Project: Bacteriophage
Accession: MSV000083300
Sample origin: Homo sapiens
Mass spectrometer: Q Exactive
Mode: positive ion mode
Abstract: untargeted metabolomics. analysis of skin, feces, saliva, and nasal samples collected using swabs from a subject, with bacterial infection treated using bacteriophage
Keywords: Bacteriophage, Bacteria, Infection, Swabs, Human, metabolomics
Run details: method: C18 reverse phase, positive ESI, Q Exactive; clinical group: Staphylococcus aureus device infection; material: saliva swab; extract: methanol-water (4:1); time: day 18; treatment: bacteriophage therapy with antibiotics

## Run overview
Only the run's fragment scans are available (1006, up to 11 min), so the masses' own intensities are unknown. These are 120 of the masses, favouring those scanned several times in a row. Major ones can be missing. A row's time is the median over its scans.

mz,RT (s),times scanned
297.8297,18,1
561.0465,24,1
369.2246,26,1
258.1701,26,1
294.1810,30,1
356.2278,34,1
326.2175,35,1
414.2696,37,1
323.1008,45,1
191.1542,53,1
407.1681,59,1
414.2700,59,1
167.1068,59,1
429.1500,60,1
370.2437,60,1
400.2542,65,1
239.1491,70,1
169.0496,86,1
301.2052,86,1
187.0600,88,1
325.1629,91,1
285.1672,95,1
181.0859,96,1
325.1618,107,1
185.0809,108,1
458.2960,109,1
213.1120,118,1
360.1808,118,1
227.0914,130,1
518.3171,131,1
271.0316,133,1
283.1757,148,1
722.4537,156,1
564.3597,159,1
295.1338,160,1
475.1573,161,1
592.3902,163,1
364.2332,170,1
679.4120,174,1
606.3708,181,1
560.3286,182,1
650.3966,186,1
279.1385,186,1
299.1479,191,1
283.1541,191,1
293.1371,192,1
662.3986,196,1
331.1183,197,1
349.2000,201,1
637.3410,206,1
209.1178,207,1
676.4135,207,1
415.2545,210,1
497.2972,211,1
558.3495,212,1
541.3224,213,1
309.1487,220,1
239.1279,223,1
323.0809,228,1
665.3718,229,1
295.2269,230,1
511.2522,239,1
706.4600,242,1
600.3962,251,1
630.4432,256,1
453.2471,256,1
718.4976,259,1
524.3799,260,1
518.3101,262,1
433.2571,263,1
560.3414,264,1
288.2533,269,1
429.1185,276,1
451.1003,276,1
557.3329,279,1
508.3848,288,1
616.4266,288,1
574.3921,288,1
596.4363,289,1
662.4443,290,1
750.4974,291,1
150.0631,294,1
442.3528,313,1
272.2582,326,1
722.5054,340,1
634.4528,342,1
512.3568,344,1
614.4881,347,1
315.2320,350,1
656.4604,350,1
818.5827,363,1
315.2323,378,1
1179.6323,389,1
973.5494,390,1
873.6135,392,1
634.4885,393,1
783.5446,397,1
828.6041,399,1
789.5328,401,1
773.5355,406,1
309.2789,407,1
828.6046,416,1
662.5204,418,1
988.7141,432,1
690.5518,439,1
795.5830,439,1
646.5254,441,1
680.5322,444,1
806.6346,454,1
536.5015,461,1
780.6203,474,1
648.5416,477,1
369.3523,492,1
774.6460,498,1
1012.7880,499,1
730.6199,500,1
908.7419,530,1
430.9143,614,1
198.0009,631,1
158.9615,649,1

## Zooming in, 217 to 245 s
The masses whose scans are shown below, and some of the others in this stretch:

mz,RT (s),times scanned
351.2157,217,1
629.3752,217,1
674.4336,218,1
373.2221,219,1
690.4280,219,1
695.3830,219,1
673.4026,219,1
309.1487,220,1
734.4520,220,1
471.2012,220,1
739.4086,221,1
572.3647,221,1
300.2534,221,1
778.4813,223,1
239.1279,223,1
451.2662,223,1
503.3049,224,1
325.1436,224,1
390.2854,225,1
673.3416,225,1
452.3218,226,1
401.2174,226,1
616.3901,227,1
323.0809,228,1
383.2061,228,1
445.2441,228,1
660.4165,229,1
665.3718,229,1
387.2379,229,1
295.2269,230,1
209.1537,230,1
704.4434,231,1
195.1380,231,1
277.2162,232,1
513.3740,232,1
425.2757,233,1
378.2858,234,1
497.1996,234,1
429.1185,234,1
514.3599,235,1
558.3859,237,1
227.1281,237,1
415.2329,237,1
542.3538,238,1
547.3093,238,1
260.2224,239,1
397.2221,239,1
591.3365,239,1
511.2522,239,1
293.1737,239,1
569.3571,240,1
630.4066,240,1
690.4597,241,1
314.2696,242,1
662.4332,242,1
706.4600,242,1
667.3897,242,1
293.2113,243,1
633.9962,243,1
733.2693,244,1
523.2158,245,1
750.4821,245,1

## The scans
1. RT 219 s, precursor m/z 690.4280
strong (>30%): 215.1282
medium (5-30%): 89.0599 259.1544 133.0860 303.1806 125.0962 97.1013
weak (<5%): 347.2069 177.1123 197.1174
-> Ion C31H64NO15+, likely [M+NH4]+ of C31H60O15; structure open.
Possible structures for C31H60O15 [M+NH4]+ (probability):
O=C(O)CCCCCCCC(=O)OCCOCCOCCOCCOCCOCCOCCOCCOCCOCCOCCO (in silico) 20%
other 80%
Fragment ions:
347.2069 = C17H31O7+
303.1806 = C15H27O6+
259.1544 = C13H23O5+
215.1282 = C11H19O4+
133.0860 = C6H13O3+
125.0962 = C8H13O+
97.1013 = C7H13+
89.0599 = C4H9O2+

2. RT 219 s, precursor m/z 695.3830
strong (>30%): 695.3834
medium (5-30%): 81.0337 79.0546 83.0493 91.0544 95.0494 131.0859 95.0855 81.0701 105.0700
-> Appears at about the same time as scan 1, and the two masses fit one molecule, C31H60O15, as [M+NH4]+ there and [M+Na]+ here. That would make the ion C31H60NaO15+.
Fragment ions:
695.3834 = precursor
131.0859 = C10H11+
105.0700 = C8H9+
95.0855 = C7H11+
95.0494 = C6H7O+
91.0544 = C7H7+
83.0493 = C5H7O+
81.0701 = C6H9+
81.0337 = C5H5O+
79.0546 = C6H7+

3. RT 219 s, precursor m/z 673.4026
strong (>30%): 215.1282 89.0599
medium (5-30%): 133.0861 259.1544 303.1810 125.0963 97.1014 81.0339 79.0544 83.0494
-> Comes out with scan 1, and together they fit one molecule, C31H60O15, as [M+NH4]+ there and [M+H]+ here. The ion is then C31H61O15+.
Fragment ions:
303.1810 = C15H27O6+
259.1544 = C13H23O5+
215.1282 = C11H19O4+
133.0861 = C6H13O3+
125.0963 = C8H13O+
97.1014 = C7H13+
89.0599 = C4H9O2+
83.0494 = C5H7O+
81.0339 = C5H5O+
79.0544 = C6H7+

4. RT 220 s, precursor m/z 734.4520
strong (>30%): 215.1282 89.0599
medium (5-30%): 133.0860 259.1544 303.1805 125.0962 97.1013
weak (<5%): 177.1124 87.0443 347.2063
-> Ion C33H68NO16+, likely [M+NH4]+ of C33H64O16; structure open.
Fragment ions:
347.2063 = C17H31O7+
303.1805 = C15H27O6+
259.1544 = C13H23O5+
215.1282 = C11H19O4+
177.1124 = C8H17O4+
133.0860 = C6H13O3+
125.0962 = C8H13O+
97.1013 = C7H13+
89.0599 = C4H9O2+
87.0443 = C4H7O2+

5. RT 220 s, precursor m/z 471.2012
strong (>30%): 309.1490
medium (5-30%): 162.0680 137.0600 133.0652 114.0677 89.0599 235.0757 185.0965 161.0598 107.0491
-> Best ion formula, uncertain: C26H31O8+.
Fragment ions:
309.1490 = C20H21O3+
235.0757 = C16H11O2+
185.0965 = C13H13O+
162.0680 = C10H10O2+•
161.0598 = C10H9O2+
137.0600 = C8H9O2+
133.0652 = C9H9O+
107.0491 = C7H7O+
89.0599 = C4H9O2+

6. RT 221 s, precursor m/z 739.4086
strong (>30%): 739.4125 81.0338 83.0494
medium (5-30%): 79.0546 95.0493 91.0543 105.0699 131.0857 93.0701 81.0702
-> Elutes with scan 4, and the two masses fit one molecule, C33H64O16, as [M+NH4]+ there and [M+Na]+ here. From this scan alone: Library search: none. Formula: undetermined. Fragments with one fitting formula: 131.0857 C10H11+, 105.0699 C8H9+, 95.0493 C6H7O+, 93.0701 C7H9+, 91.0543 C7H7+, 83.0494 C5H7O+, 81.0702 C6H9+, 81.0338 C5H5O+, 79.0546 C6H7+.

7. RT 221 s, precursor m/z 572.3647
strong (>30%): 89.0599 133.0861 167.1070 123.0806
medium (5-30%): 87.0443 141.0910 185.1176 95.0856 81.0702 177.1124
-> Best ion formula, uncertain: C26H54NO12+.
Fragment ions:
185.1176 = C10H17O3+
177.1124 = C8H17O4+
167.1070 = C10H15O2+
141.0910 = C8H13O2+
133.0861 = C6H13O3+
123.0806 = C8H11O+
95.0856 = C7H11+
89.0599 = C4H9O2+
87.0443 = C4H7O2+
81.0702 = C6H9+

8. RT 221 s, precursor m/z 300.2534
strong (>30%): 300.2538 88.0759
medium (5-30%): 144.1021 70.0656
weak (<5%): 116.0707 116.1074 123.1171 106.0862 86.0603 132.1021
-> Ion C17H34NO3+, likely [M+H]+ of C17H33NO3; structure open.
Fragment ions:
300.2538 = precursor
144.1021 = C7H14NO2+
123.1171 = C9H15+
116.1074 = C6H14NO+
116.0707 = C5H10NO2+
88.0759 = C4H10NO+
70.0656 = C4H8N+

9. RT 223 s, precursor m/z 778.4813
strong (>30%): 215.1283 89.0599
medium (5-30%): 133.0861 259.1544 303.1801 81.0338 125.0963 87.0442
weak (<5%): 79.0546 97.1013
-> Ion C35H72NO17+, likely [M+NH4]+ of C35H68O17; structure open.
Possible structures for C35H68O17 [M+NH4]+ (probability):
O=C(O)CCCCCCCC(=O)OCCOCCOCCOCCOCCOCCOCCOCCOCCOCCOCCOCCOCCO (in silico) 22%
other 78%
Fragment ions:
303.1801 = C15H27O6+
259.1544 = C13H23O5+
215.1283 = C11H19O4+
133.0861 = C6H13O3+
125.0963 = C8H13O+
97.1013 = C7H13+
89.0599 = C4H9O2+
87.0442 = C4H7O2+
81.0338 = C5H5O+
79.0546 = C6H7+

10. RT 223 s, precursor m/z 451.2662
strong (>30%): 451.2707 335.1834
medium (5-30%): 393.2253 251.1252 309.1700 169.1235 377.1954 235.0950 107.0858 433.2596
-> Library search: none. Candidate ion formulas, none certain: C23H40NaO7+, score 0.24. Fragments with one fitting formula: 107.0858 C8H11+.

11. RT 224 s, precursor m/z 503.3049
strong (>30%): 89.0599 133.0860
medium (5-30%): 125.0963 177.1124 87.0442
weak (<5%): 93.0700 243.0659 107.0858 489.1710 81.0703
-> [M+H]+ of C22H46O12; probably undecaethylene glycol, OCCOCCOCCOCCOCCOCCOCCOCCOCCOCCOCCO or a near isomer. Class: Organooxygen compounds.
Possible structures for C22H46O12 [M+H]+ (probability):
undecaethylene glycol, OCCOCCOCCOCCOCCOCCOCCOCCOCCOCCOCCO 42%
other 58%
Fragment ions:
177.1124 = C8H17O4+
133.0860 = C6H13O3+
125.0963 = C8H13O+
107.0858 = C8H11+
93.0700 = C7H9+
89.0599 = C4H9O2+
87.0442 = C4H7O2+
81.0703 = C6H9+

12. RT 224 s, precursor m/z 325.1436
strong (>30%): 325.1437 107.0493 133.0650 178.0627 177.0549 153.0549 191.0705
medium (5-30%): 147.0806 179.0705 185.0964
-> Composition C20H21O4+; not identified further.
Fragment ions:
325.1437 = precursor
191.0705 = C11H11O3+
185.0964 = C13H13O+
179.0705 = C10H11O3+
178.0627 = C10H10O3+•
177.0549 = C10H9O3+
153.0549 = C8H9O3+
147.0806 = C10H11O+
133.0650 = C9H9O+
107.0493 = C7H7O+

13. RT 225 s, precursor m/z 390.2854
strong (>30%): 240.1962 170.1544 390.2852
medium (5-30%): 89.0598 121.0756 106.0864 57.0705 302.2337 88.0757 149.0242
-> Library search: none. Candidate ion formulas, none certain: C20H40NO6+, score 0.87. Under C20H40NO6+: peaks explained: 302.2337 C16H32NO4+, 240.1962 C14H26NO2+, 170.1544 C10H20NO+, 149.0242 C8H5O3+, 89.0598 C4H9O2+, 57.0705 C4H9+.

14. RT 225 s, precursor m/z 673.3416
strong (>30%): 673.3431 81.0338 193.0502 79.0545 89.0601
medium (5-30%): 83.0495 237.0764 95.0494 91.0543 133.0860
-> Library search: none. Candidate ion formulas, none certain: C33H53O14+, score 0.21. Fragments with one fitting formula: 133.0860 C6H13O3+, 95.0494 C6H7O+, 91.0543 C7H7+, 89.0601 C4H9O2+, 83.0495 C5H7O+, 81.0338 C5H5O+, 79.0545 C6H7+.

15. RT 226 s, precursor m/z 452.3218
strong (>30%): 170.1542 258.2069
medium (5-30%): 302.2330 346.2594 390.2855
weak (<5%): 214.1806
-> Level 4: C22H46NO8+.
Fragment ions:
390.2855 = C20H40NO6+ loss of C2H6O2
346.2594 = C18H36NO5+
302.2330 = C16H32NO4+
258.2069 = C14H28NO3+
170.1542 = C10H20NO+

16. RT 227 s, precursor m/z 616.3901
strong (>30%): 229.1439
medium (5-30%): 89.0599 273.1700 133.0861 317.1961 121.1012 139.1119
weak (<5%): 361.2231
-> Ion C28H58NO13+, likely [M+NH4]+ of C28H54O13; structure open.
Possible structures for C28H54O13 [M+NH4]+ (probability):
O=C(CCCCCCCCC(=O)OCCOCCOCCOCCOCCO)OCCOCCOCCOCCO (in silico) 9%
O=C(O)CCCCCCCCC(=O)OCCOCCOCCOCCOCCOCCOCCOCCOCCO (in silico) 7%
other 84%
Fragment ions:
317.1961 = C16H29O6+
273.1700 = C14H25O5+
229.1439 = C12H21O4+
139.1119 = C9H15O+
133.0861 = C6H13O3+
121.1012 = C9H13+
89.0599 = C4H9O2+

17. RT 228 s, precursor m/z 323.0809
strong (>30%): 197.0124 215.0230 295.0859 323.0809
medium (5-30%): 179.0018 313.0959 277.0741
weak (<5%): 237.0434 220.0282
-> Likely metal adduct ion.

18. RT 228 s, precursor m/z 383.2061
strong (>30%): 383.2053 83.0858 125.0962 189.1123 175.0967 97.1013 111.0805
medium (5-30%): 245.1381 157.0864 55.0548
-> Best ion formula, uncertain: C20H31O7+. This ion alone may not settle the call.
Fragment ions:
383.2053 = precursor
245.1381 = C12H21O5+
189.1123 = C9H17O4+
175.0967 = C8H15O4+
157.0864 = C8H13O3+
125.0962 = C8H13O+
111.0805 = C7H11O+
97.1013 = C7H13+
83.0858 = C6H11+
55.0548 = C4H7+

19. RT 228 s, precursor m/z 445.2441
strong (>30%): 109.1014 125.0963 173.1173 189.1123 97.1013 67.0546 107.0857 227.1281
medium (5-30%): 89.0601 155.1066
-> Ion C22H37O9+, likely [M+H]+ of C22H36O9; structure open.
Fragment ions:
227.1281 = C12H19O4+
189.1123 = C9H17O4+
173.1173 = C9H17O3+
155.1066 = C9H15O2+
125.0963 = C8H13O+
109.1014 = C8H13+
107.0857 = C8H11+
97.1013 = C7H13+
89.0601 = C4H9O2+
67.0546 = C5H7+

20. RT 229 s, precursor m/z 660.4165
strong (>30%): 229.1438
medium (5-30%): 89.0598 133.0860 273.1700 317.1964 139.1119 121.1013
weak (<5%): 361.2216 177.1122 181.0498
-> Ion C30H62NO14+, likely [M+NH4]+ of C30H58O14; structure open.
Possible structures for C30H58O14 [M+NH4]+ (probability):
O=C(CCCCCCCCC(=O)OCCOCCOCCOCCOCCO)OCCOCCOCCOCCOCCO (in silico) 11%
O=C(O)CCCCCCCCC(=O)OCCOCCOCCOCCOCCOCCOCCOCCOCCOCCO (in silico) 5%
other 84%
Fragment ions:
317.1964 = C16H29O6+
273.1700 = C14H25O5+
229.1438 = C12H21O4+
139.1119 = C9H15O+
133.0860 = C6H13O3+
121.1013 = C9H13+
89.0598 = C4H9O2+

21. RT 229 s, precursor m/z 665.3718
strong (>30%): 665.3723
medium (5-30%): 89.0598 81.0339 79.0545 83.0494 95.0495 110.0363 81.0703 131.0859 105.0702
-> Comes out with scan 20, and the two masses fit one molecule, C30H58O14, as [M+NH4]+ there and [M+Na]+ here. That would make the ion C30H58NaO14+.
Fragment ions:
665.3723 = precursor
131.0859 = C10H11+
110.0363 = C6H6O2+•
105.0702 = C8H9+
95.0495 = C6H7O+
89.0598 = C4H9O2+
83.0494 = C5H7O+
81.0703 = C6H9+
81.0339 = C5H5O+
79.0545 = C6H7+

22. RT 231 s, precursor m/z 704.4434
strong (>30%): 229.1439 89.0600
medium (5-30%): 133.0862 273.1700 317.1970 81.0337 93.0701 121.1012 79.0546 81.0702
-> Ion C32H66NO15+, likely [M+NH4]+ of C32H62O15; structure open.
Possible structures for C32H62O15 [M+NH4]+ (probability):
O=C(O)CCCCCCCCC(=O)OCCOCCOCCOCCOCCOCCOCCOCCOCCOCCOCCO (in silico) 12%
O=C(CCCCCCCCC(=O)OCCOCCOCCOCCOCCOCCO)OCCOCCOCCOCCOCCO (in silico) 4%
other 84%
Fragment ions:
317.1970 = C16H29O6+
273.1700 = C14H25O5+
229.1439 = C12H21O4+
133.0862 = C6H13O3+
121.1012 = C9H13+
93.0701 = C7H9+
89.0600 = C4H9O2+
81.0702 = C6H9+
81.0337 = C5H5O+
79.0546 = C6H7+

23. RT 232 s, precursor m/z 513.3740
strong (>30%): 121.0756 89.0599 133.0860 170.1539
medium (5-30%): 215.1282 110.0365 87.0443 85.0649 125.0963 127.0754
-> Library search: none. Formula: undetermined. Fragments with one fitting formula: 170.1539 C10H20NO+, 133.0860 C6H13O3+, 127.0754 C7H11O2+, 125.0963 C8H13O+, 89.0599 C4H9O2+, 87.0443 C4H7O2+, 85.0649 C5H9O+.

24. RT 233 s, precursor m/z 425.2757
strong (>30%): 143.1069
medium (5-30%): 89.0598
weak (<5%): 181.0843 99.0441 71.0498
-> Tentatively CCCCCC(=O)OCCOCCOCCOCCOCCOCCOCCO (C20H40O9, [M+H]+).
Possible structures for C20H40O9 [M+H]+ (probability):
CCCCCC(=O)OCCOCCOCCOCCOCCOCCOCCO 60%
other 40%
Fragment ions:
143.1069 = C8H15O2+
89.0598 = C4H9O2+

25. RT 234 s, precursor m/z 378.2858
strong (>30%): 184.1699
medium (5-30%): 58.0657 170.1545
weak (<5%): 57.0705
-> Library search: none. Candidate ion formulas, none certain: C19H40NO6+, score 0.48. Fragments with one fitting formula: 170.1545 C10H20NO+, 58.0657 C3H8N+.

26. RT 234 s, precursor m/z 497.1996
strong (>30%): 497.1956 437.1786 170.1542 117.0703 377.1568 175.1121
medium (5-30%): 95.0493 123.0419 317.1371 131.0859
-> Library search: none. Formula: undetermined. Mass differences fit C2H4O2 to 437.1786, C6H12O6 to 317.1371. Fragments with one fitting formula: 170.1542 C10H20NO+, 131.0859 C10H11+, 117.0703 C9H9+, 95.0493 C6H7O+.

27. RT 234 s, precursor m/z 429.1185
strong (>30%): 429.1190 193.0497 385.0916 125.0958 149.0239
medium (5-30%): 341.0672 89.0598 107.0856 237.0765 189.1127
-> Best ion formula, uncertain: C22H21O9+.
Fragment ions:
429.1190 = precursor
385.0916 = C20H17O8+ loss of C2H4O
341.0672 = C18H13O7+ loss of C4H8O2
237.0765 = C12H13O5+
193.0497 = C10H9O4+
149.0239 = C8H5O3+
125.0958 = C8H13O+
107.0856 = C8H11+
89.0598 = C4H9O2+

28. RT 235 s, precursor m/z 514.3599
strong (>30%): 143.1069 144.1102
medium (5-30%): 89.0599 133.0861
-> Best ion formula, uncertain: C24H52NO10+. A better scan would help confirm this.
Possible structures for C24H48O10 [M+NH4]+ (probability):
CC(O)COC(C)COC(C)COC(C)COC(C)COC(C)COC(C)COC(C)C(=O)O (in silico) 8%
CC(O)COC(C)COC(C)COC(C)C(=O)OC(C)COC(C)COC(C)COC(C)CO 4%
other 88%
Fragment ions:
143.1069 = C8H15O2+
133.0861 = C6H13O3+
89.0599 = C4H9O2+

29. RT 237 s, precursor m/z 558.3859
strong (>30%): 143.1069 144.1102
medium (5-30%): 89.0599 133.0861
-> Best ion formula, uncertain: C26H56NO11+. A better scan would help confirm this.
Fragment ions:
143.1069 = C8H15O2+
133.0861 = C6H13O3+
89.0599 = C4H9O2+

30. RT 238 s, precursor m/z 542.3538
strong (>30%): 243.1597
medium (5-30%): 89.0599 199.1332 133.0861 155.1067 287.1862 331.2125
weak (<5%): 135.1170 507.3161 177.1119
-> Ion C25H52NO11+, likely [M+NH4]+ of C25H48O11; structure open.
Possible structures for C25H48O11 [M+NH4]+ (probability):
O=C(O)CCCCCCCCCC(=O)OCCOCCOCCOCCOCCOCCOCCO (in silico) 16%
other 84%
Fragment ions:
507.3161 = C25H47O10+ loss of H2O + NH3
287.1862 = C15H27O5+
243.1597 = C13H23O4+
199.1332 = C11H19O3+
155.1067 = C9H15O2+
135.1170 = C10H15+
133.0861 = C6H13O3+
89.0599 = C4H9O2+

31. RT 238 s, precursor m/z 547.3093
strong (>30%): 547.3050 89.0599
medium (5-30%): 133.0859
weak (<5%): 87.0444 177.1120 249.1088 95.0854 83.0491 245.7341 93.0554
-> Comes out with scan 30, and together they fit one molecule, C25H48O11, as [M+NH4]+ there and [M+Na]+ here. Without that clue: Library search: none. Formula: undetermined. Fragments with one fitting formula: 133.0859 C6H13O3+, 95.0854 C7H11+, 89.0599 C4H9O2+, 87.0444 C4H7O2+, 83.0491 C5H7O+.

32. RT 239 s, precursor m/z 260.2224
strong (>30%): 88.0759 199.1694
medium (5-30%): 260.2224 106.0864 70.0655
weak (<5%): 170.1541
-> Ion C14H30NO3+, likely [M+H]+ of C14H29NO3; structure open.
Fragment ions:
260.2224 = precursor
199.1694 = C12H23O2+ loss of C2H7NO
170.1541 = C10H20NO+ loss of C4H10O2
106.0864 = C4H12NO2+
88.0759 = C4H10NO+
70.0655 = C4H8N+

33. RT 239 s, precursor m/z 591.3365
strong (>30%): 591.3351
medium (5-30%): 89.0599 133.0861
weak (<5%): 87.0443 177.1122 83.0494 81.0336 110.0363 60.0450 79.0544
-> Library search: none. Formula: undetermined. Fragments with one fitting formula: 133.0861 C6H13O3+, 89.0599 C4H9O2+, 87.0443 C4H7O2+, 83.0494 C5H7O+, 81.0336 C5H5O+, 79.0544 C6H7+, 60.0450 C2H6NO+.

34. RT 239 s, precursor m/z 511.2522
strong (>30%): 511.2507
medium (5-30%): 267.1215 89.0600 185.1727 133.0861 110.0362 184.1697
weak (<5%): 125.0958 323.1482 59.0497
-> Best ion formula, uncertain: C24H40NaO10+. A better scan would help confirm this.
Fragment ions:
511.2507 = precursor
267.1215 = C12H20NaO5+
133.0861 = C6H13O3+
125.0958 = C8H13O+
110.0362 = C6H6O2+•
89.0600 = C4H9O2+
59.0497 = C3H7O+

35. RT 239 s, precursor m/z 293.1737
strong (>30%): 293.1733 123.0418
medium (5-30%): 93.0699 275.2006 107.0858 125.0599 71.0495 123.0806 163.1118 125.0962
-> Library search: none. Formula: undetermined. Fragments with one fitting formula: 163.1118 C11H15O+, 125.0962 C8H13O+, 125.0599 C7H9O2+, 123.0806 C8H11O+, 107.0858 C8H11+, 93.0699 C7H9+, 71.0495 C4H7O+.

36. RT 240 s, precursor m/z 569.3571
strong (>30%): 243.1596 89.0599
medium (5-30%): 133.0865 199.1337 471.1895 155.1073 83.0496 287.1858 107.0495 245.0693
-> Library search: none. Formula: undetermined. Fragments with one fitting formula: 155.1073 C9H15O2+, 133.0865 C6H13O3+, 107.0495 C7H7O+, 89.0599 C4H9O2+, 83.0496 C5H7O+.

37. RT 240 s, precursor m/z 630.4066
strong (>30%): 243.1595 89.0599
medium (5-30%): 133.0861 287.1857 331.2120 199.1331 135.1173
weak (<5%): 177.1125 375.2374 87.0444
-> Ion C29H60NO13+, likely [M+NH4]+ of C29H56O13; structure open.
Possible structures for C29H56O13 [M+NH4]+ (probability):
O=C(O)CCCCCCCCCC(=O)OCCOCCOCCOCCOCCOCCOCCOCCOCCO (in silico) 9%
O=C(CCCCCCCCCC(=O)OCCOCCOCCOCCOCCO)OCCOCCOCCOCCO (in silico) 3%
other 88%
Fragment ions:
331.2120 = C17H31O6+
287.1857 = C15H27O5+
243.1595 = C13H23O4+
199.1331 = C11H19O3+
177.1125 = C8H17O4+
135.1173 = C10H15+
133.0861 = C6H13O3+
89.0599 = C4H9O2+

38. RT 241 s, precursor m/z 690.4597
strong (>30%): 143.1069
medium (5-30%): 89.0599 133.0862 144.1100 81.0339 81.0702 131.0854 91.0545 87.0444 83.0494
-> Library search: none. Candidate ion formulas, none certain: C39H64NO9+, score 0.13. Fragments with one fitting formula: 143.1069 C8H15O2+, 133.0862 C6H13O3+, 131.0854 C10H11+, 91.0545 C7H7+, 89.0599 C4H9O2+, 87.0444 C4H7O2+, 83.0494 C5H7O+, 81.0702 C6H9+, 81.0339 C5H5O+.

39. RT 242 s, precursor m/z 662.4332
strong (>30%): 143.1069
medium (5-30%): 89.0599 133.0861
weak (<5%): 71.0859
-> [M+NH4]+ of C30H60O14, probably CCCCCC(=O)OCCOCCOCCOCCOCCOCCOCCOCCOCCOCCOCCOCCO. Class: Fatty Acyls.
Possible structures for C30H60O14 [M+NH4]+ (probability):
CCCCCC(=O)OCCOCCOCCOCCOCCOCCOCCOCCOCCOCCOCCOCCO 74%
other 26%
Fragment ions:
143.1069 = C8H15O2+ (piece *CCOC(=O)CCCCC)
133.0861 = C6H13O3+ (piece *CCOCCOCCO)
89.0599 = C4H9O2+ (piece *CCOCCO)

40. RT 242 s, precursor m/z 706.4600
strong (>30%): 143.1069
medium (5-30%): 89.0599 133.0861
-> Ion C32H68NO15+, likely [M+NH4]+ of C32H64O15; structure open.
Possible structures for C32H64O15 [M+NH4]+ (probability):
CCCCCC(=O)OCCOCCOCCOCCOCCOCCOCCOCCOCCOCCOCCOCCOCCO (in silico) 18%
other 82%
Fragment ions:
143.1069 = C8H15O2+
133.0861 = C6H13O3+
89.0599 = C4H9O2+

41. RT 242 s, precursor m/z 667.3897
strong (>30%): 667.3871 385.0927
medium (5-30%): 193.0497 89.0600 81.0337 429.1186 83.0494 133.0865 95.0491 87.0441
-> Comes out with scan 39, and the two masses fit one molecule, C30H60O14, as [M+NH4]+ there and [M+Na]+ here. The ion is then C30H60NaO14+.
Fragment ions:
667.3871 = precursor
193.0497 = C10H9O4+
133.0865 = C6H13O3+
95.0491 = C6H7O+
89.0600 = C4H9O2+
87.0441 = C4H7O2+
83.0494 = C5H7O+
81.0337 = C5H5O+

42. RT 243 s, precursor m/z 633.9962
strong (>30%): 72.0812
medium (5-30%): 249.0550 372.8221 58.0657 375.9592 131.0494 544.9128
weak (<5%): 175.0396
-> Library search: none. Formula: undetermined. Fragments with one fitting formula: 72.0812 C4H10N+, 58.0657 C3H8N+.

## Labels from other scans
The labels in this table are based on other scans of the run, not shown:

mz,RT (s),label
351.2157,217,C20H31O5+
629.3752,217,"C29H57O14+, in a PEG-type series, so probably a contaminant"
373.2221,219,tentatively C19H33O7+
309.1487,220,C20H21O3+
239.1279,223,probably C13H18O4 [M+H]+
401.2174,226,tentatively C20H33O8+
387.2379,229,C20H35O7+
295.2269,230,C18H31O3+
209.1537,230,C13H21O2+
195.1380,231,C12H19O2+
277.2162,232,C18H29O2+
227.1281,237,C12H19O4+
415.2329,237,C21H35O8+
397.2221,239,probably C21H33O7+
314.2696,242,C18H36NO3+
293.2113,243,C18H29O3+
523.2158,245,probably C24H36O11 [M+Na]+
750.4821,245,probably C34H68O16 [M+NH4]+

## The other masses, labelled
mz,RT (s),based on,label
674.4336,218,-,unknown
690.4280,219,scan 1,"probably C31H60O15 [M+NH4]+, in a PEG-type series, so probably a contaminant"
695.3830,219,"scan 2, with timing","probably [M+Na]+ of the molecule that gives 690.4280 (C31H60O15), in a PEG-type series, so probably a contaminant"
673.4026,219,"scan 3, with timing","probably [M+H]+ of the molecule that gives 690.4280 (C31H60O15), in a PEG-type series, so probably a contaminant"
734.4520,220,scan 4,"probably C33H64O16 [M+NH4]+, in a PEG-type series, so probably a contaminant"
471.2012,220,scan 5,tentatively C26H31O8+
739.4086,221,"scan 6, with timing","probably [M+Na]+ of the molecule that gives 734.4520 (C33H64O16), in a PEG-type series, so probably a contaminant"
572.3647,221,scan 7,tentatively C26H54NO12+
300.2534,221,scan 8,probably C17H33NO3 [M+H]+
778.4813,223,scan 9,probably C35H68O17 [M+NH4]+
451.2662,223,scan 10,unknown
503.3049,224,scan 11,"likely undecaethylene glycol or an isomer, C22H46O12 [M+H]+, usually a lab contaminant"
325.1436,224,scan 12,C20H21O4+
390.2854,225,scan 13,unknown
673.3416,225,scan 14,unknown
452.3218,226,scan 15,C22H46NO8+
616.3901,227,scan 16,probably C28H54O13 [M+NH4]+
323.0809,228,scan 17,probably a metal adduct ion
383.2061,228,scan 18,tentatively C20H31O7+
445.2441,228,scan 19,probably C22H36O9 [M+H]+
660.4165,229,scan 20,probably C30H58O14 [M+NH4]+
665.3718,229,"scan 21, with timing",probably [M+Na]+ of the molecule that gives 660.4165 (C30H58O14)
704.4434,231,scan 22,probably C32H62O15 [M+NH4]+
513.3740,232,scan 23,unknown
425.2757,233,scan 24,"tentatively CCCCCC(=O)OCCOCCOCCOCCOCCOCCOCCO, C20H40O9 [M+H]+, usually a lab contaminant"
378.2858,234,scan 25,unknown
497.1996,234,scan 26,unknown
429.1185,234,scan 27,tentatively C22H21O9+
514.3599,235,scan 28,tentatively C24H52NO10+
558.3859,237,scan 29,tentatively C26H56NO11+
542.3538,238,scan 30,probably C25H48O11 [M+NH4]+
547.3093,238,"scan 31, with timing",probably [M+Na]+ of the molecule that gives 542.3538 (C25H48O11)
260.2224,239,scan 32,probably C14H29NO3 [M+H]+
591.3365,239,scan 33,unknown
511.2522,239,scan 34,tentatively C24H40NaO10+
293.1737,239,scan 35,unknown
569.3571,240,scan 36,unknown
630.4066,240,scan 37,probably C29H56O13 [M+NH4]+
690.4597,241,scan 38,unknown
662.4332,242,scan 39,"likely CCCCCC(=O)OCCOCCOCCOCCOCCOCCOCCOCCOCCOCCOCCOCCO, C30H60O14 [M+NH4]+, usually a lab contaminant"
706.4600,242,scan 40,probably C32H64O15 [M+NH4]+
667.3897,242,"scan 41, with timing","probably [M+Na]+ of the molecule that gives 662.4332 (C30H60O14), usually a lab contaminant"
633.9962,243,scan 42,unknown
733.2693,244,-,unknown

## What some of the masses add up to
- At 219 s, 3 masses probably come from one molecule, C31H60O15, in a PEG-type series, so probably a contaminant: 690.4280 [M+NH4]+, 673.4026 [M+H]+ and 695.3830 [M+Na]+.
- At 220 s, 2 masses probably come from one molecule, C33H64O16, in a PEG-type series, so probably a contaminant: 734.4520 [M+NH4]+ and 739.4086 [M+Na]+.
- At 229 s, 2 masses probably come from one molecule, C30H58O14: 660.4165 [M+NH4]+ and 665.3718 [M+Na]+.
- At 238 s, 2 masses probably come from one molecule, C25H48O11: 542.3538 [M+NH4]+ and 547.3093 [M+Na]+.
- At 242 s, 2 masses probably come from one molecule, likely CCCCCC(=O)OCCOCCOCCOCCOCCOCCOCCOCCOCCOCCOCCOCCO (C30H60O14), usually a lab contaminant: 662.4332 [M+NH4]+ and 667.3897 [M+Na]+.